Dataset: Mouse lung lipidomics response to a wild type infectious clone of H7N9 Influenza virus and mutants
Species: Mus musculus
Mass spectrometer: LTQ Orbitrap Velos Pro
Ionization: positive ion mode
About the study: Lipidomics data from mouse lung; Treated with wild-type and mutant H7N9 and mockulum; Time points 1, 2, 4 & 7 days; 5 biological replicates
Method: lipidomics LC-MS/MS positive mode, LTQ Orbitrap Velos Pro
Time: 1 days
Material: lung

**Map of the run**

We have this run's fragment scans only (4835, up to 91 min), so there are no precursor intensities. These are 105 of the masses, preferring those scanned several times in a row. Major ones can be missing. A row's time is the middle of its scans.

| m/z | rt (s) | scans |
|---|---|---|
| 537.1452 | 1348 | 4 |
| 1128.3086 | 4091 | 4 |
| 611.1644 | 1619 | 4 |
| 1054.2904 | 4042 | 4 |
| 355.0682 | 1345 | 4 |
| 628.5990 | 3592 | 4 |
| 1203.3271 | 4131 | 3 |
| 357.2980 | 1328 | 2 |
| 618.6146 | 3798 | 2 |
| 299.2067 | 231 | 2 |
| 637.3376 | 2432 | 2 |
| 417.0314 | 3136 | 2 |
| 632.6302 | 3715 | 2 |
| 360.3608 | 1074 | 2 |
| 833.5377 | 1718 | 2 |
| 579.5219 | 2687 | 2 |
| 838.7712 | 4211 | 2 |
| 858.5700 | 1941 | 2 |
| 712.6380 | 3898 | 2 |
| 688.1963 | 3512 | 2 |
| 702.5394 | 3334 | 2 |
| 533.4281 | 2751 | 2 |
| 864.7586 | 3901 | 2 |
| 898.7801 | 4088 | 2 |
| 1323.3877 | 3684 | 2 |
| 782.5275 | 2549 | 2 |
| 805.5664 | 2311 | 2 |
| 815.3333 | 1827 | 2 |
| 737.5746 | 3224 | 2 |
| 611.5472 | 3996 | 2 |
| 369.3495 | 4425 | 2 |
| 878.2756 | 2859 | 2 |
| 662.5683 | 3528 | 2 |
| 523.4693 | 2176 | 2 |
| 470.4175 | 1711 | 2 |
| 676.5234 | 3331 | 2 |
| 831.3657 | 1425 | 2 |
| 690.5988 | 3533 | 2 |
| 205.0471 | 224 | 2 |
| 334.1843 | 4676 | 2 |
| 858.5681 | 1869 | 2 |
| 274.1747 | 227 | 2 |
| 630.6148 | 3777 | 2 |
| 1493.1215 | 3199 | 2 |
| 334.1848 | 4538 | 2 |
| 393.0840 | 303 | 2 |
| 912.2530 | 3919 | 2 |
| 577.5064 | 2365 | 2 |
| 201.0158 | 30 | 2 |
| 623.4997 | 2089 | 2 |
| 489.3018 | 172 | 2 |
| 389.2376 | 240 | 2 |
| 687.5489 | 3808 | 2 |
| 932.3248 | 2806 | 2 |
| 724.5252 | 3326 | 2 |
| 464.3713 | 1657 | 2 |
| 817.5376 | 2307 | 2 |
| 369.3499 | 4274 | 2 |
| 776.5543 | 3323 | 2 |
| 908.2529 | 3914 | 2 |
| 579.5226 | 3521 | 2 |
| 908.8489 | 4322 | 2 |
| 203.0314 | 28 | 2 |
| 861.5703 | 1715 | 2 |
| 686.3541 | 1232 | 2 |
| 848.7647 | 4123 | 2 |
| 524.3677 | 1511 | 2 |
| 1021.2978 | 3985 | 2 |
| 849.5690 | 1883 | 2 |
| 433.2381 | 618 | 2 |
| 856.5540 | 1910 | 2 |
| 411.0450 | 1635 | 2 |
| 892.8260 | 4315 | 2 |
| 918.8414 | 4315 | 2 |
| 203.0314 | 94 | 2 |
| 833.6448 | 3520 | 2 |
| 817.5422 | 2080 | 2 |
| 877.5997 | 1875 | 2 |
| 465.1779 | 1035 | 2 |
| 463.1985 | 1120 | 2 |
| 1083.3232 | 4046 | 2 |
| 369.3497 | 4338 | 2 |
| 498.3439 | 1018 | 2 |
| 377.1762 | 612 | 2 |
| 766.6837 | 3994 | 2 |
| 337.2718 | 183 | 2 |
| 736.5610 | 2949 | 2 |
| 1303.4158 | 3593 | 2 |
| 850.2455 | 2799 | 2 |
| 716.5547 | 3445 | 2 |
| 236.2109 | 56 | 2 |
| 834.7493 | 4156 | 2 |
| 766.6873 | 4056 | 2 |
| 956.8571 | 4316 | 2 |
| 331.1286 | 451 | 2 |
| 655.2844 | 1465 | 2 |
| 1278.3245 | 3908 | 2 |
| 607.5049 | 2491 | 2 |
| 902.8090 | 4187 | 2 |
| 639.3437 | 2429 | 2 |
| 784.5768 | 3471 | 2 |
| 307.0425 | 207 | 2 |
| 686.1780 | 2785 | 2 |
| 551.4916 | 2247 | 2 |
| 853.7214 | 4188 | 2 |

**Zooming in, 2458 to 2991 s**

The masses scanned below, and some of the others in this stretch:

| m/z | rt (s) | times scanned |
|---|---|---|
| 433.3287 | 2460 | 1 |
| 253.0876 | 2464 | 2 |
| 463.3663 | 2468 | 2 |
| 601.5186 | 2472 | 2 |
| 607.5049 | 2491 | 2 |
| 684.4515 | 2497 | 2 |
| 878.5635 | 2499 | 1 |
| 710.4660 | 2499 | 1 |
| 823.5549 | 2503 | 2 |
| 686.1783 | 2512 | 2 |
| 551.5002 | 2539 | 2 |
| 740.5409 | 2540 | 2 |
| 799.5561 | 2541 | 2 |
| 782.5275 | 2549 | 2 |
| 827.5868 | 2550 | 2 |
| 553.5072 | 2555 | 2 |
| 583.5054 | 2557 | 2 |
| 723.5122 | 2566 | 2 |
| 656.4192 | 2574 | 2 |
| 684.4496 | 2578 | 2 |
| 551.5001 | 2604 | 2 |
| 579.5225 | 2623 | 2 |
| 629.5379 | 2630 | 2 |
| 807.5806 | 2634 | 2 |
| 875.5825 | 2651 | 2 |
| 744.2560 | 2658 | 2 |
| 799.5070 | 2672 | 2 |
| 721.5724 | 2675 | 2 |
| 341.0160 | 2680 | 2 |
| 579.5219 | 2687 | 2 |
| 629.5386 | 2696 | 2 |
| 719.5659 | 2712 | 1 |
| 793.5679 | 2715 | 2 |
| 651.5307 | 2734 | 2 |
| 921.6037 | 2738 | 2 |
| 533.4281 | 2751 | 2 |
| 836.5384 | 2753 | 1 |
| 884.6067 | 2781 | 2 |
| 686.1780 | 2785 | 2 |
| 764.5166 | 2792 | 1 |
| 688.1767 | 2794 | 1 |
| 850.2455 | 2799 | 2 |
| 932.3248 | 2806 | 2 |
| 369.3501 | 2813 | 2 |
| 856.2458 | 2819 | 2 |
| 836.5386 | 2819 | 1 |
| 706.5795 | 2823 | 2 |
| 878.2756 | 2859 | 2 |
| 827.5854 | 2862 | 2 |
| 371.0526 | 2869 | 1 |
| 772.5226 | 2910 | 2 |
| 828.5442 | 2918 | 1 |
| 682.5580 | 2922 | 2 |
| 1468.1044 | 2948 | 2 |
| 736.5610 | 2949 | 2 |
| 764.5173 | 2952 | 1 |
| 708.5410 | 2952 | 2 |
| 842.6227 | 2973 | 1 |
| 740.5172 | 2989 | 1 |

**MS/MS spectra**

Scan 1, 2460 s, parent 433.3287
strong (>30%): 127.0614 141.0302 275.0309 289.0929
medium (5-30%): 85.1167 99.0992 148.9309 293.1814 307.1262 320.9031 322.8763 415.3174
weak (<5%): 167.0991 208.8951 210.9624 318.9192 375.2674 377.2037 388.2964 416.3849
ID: Tentative composition C27H45O4+. Much of the strong signal is not assigned to this ion.

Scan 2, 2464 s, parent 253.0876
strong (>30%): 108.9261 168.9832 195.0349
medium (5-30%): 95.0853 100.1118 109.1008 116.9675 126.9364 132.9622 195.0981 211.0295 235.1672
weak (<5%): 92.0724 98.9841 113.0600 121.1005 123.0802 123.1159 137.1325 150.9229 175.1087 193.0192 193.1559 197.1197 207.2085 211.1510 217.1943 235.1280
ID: Low-mass fragments fit 109.1008 C8H13+, 95.0853 C7H11+.

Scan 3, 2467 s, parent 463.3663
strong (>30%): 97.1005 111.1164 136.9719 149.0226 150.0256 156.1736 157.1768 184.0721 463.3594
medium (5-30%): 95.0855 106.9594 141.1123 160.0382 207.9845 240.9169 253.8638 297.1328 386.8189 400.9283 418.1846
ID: Low-mass fragments fit 156.1736 C10H22N+, 141.1123 C6H13N4+, 111.1164 C8H15+, 97.1005 C7H13+, 95.0855 C7H11+.

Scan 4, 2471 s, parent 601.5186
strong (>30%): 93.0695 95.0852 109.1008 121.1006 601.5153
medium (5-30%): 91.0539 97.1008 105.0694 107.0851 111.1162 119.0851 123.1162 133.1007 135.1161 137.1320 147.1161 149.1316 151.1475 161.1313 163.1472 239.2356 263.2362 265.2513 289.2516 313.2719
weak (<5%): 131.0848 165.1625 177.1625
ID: Assigned product ions: 135.1161 C10H15+, 121.1006 C9H13+, 109.1008 C8H13+, 107.0851 C8H11+, 95.0852 C7H11+, 93.0695 C7H9+. C39H69O4+; most likely C39H70O5 as [M+H-H2O]+. No structure assigned.

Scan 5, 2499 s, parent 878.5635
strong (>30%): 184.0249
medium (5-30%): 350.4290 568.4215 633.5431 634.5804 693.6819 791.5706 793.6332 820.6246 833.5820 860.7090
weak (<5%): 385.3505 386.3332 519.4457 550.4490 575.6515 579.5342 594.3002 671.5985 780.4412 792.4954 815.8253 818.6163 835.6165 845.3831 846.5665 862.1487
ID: Fragment formulas: 791.5706 C50H80O5P+, 633.5431 C40H73O5+. Tentative composition C52H81NO8P+.

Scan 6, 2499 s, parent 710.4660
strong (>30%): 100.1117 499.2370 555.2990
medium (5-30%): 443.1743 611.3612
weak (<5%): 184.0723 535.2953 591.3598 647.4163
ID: Tentative formulas, best first: C35H68NO13+ 0.18. Low-mass fragments fit 100.1117 C6H14N+.

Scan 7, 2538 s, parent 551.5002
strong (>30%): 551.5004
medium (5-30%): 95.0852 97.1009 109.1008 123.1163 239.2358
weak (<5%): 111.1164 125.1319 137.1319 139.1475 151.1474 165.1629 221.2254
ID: Assigned ions: 239.2358 C16H31O+, 123.1163 C9H15+, 109.1008 C8H13+, 95.0852 C7H11+. Composition C35H67O4+; not identified further.

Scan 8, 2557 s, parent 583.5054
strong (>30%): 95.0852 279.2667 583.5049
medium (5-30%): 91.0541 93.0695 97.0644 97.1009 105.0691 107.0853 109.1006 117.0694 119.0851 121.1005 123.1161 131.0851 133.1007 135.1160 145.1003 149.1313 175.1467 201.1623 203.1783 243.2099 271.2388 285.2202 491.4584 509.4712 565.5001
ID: Peaks explained: 279.2667 C19H35O+, 95.0852 C7H11+. Tentative composition C39H67O3+.

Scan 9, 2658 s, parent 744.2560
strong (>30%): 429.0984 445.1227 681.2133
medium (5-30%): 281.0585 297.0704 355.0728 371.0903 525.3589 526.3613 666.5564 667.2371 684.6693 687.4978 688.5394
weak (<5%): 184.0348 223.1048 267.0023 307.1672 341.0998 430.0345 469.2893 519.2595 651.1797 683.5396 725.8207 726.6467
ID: Tentative formulas, best first: C35H42N3O15+ 0.09.

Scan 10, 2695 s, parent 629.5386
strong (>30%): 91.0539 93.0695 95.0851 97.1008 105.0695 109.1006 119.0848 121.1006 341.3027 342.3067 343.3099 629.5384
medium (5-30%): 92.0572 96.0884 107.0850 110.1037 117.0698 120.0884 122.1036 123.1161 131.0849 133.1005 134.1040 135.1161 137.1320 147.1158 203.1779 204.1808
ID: Low-mass fragments fit 121.1006 C9H13+, 119.0848 C9H11+, 109.1006 C8H13+, 95.0851 C7H11+, 93.0695 C7H9+.

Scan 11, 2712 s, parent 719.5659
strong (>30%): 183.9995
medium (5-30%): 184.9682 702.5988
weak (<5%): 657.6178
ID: Tentatively the lipid PE O-34:2 (C39H76NO7P, [M+NH4]+).

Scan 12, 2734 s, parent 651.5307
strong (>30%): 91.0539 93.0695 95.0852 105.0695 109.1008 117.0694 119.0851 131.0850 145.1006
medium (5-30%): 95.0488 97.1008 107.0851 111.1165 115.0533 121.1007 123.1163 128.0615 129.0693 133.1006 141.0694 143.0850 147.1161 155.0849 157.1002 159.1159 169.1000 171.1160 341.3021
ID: Peaks explained: 131.0850 C10H11+, 95.0852 C7H11+, 91.0539 C7H7+. C43H71O4+; most likely C43H72O5 as [M+H-H2O]+. No structure assigned.

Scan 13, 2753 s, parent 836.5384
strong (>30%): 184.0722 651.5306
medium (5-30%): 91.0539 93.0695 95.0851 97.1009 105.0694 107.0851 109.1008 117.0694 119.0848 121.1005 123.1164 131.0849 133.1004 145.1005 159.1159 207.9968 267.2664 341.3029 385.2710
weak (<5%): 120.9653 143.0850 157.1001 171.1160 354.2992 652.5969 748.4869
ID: Assigned ions: 341.3029 C21H41O3+, 184.0722 C5H15NO4P+, 95.0851 C7H11+, 91.0539 C7H7+. Composition C46H79NO10P+; not identified further.

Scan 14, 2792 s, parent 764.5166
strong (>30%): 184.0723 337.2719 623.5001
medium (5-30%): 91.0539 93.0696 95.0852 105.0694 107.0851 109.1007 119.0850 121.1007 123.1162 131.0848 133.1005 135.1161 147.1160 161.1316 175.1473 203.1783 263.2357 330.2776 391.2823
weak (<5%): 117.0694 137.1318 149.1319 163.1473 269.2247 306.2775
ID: Assigned ions: 337.2719 C21H37O3+, 184.0723 C5H15NO4P+, 95.0852 C7H11+. Composition C43H75NO8P+; not identified further.

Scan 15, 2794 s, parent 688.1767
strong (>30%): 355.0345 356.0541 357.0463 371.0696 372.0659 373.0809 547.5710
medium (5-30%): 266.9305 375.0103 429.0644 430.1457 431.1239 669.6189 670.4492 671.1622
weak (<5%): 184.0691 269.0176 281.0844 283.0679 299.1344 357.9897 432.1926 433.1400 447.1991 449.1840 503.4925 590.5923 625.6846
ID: Likely siloxane background ion. A better scan would help confirm this.

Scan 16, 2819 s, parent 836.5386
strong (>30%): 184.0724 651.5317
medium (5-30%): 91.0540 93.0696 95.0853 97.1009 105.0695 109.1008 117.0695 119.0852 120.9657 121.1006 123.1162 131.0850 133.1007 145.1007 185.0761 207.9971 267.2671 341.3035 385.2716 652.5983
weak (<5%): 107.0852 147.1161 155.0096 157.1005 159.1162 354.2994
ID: [M+H]+ of PS 40:6, C46H78NO10P.

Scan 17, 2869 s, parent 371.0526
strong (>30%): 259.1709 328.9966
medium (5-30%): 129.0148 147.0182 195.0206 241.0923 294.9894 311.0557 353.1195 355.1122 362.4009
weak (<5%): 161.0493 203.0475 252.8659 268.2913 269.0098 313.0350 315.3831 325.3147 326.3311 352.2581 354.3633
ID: Likely metal adduct ion. A better scan would help confirm this.

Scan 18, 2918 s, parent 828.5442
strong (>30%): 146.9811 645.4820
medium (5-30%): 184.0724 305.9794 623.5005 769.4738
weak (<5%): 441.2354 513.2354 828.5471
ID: Assigned ions: 769.4738 C43H71NaO8P+, 513.2354 C27H39NaO6P+, 146.9811 C2H5NaO4P+. C46H80NNaO8P+; most likely C46H80NO8P as [M+Na]+. No structure assigned. Likely class: Glycerophospholipids.

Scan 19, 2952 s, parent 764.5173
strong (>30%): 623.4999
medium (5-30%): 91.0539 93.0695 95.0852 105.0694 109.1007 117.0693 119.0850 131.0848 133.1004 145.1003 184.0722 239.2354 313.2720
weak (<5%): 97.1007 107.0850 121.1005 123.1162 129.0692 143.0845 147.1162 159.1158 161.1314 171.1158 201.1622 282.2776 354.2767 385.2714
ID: Fragments: 184.0722 C5H15NO4P+, 95.0852 C7H11+. Composition C43H75NO8P+; not identified further. Likely class: Glycerophospholipids.

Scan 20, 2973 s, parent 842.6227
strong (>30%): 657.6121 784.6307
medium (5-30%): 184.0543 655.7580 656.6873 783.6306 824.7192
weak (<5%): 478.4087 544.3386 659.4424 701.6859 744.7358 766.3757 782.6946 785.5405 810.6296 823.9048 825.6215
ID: Tentative composition C47H89NO9P+.

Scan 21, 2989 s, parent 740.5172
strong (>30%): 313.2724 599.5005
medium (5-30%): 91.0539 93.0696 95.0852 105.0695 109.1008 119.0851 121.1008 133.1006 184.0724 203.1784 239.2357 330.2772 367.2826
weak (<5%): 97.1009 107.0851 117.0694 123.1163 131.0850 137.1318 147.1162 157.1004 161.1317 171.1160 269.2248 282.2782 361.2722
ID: Assigned ions: 599.5005 C39H67O4+, 313.2724 C19H37O3+, 203.1784 C15H23+, 184.0724 C5H15NO4P+, 119.0851 C9H11+, 95.0852 C7H11+. Composition C41H75NO8P+; not identified further.

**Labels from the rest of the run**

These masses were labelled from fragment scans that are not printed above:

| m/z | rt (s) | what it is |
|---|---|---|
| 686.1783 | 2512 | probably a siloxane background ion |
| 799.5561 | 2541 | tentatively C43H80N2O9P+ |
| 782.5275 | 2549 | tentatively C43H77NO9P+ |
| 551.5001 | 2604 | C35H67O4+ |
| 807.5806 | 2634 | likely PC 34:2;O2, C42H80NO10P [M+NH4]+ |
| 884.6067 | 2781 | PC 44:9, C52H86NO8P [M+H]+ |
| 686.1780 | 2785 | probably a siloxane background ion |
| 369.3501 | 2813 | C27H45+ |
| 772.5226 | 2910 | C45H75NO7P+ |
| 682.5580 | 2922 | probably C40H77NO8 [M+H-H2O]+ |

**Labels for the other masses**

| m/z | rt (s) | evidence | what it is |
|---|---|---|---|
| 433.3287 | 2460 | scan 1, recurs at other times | tentatively C27H45O4+ (the spectrum may be mixed) (perhaps background, or a peak's tail) |
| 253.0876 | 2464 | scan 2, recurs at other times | unknown (perhaps background, or a peak's tail) |
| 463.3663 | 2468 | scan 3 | unknown |
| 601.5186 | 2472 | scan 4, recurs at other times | probably C39H70O5 [M+H-H2O]+ (perhaps background, or a peak's tail) |
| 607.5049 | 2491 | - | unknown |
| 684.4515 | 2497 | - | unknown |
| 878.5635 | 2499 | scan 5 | tentatively C52H81NO8P+ |
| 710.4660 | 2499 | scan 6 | unknown |
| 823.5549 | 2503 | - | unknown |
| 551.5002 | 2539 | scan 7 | C35H67O4+ |
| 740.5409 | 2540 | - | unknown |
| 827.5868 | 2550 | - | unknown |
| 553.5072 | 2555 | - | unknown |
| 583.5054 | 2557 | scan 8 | tentatively C39H67O3+ |
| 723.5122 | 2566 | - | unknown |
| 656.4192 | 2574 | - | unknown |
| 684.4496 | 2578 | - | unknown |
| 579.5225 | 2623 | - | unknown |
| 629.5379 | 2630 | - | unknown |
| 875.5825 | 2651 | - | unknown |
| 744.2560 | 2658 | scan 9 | unknown |
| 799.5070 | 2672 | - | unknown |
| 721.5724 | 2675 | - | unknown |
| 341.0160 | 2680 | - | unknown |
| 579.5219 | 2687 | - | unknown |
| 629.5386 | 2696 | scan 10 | unknown |
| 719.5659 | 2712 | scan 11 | tentatively PE O-34:2, C39H76NO7P [M+NH4]+ |
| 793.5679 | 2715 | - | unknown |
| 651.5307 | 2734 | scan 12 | probably C43H72O5 [M+H-H2O]+ |
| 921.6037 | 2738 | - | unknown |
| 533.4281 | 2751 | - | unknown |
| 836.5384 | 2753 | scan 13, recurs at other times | C46H79NO10P+ (perhaps background, or a peak's tail) |
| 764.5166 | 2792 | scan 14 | C43H75NO8P+ |
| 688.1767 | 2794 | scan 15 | probably a siloxane background ion |
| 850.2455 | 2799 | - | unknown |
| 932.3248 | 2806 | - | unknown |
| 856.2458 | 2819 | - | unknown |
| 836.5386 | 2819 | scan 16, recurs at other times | PS 40:6, C46H78NO10P [M+H]+ (perhaps background, or a peak's tail) |
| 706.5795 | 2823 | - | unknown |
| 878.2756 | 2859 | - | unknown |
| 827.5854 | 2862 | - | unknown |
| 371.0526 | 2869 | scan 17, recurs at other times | probably a metal adduct ion (perhaps background, or a peak's tail) |
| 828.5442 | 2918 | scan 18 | probably C46H80NO8P [M+Na]+ |
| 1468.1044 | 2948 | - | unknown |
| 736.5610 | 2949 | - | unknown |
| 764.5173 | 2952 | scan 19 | C43H75NO8P+ |
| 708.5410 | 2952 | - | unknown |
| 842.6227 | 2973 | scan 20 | tentatively C47H89NO9P+ |
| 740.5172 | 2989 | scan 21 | C41H75NO8P+ |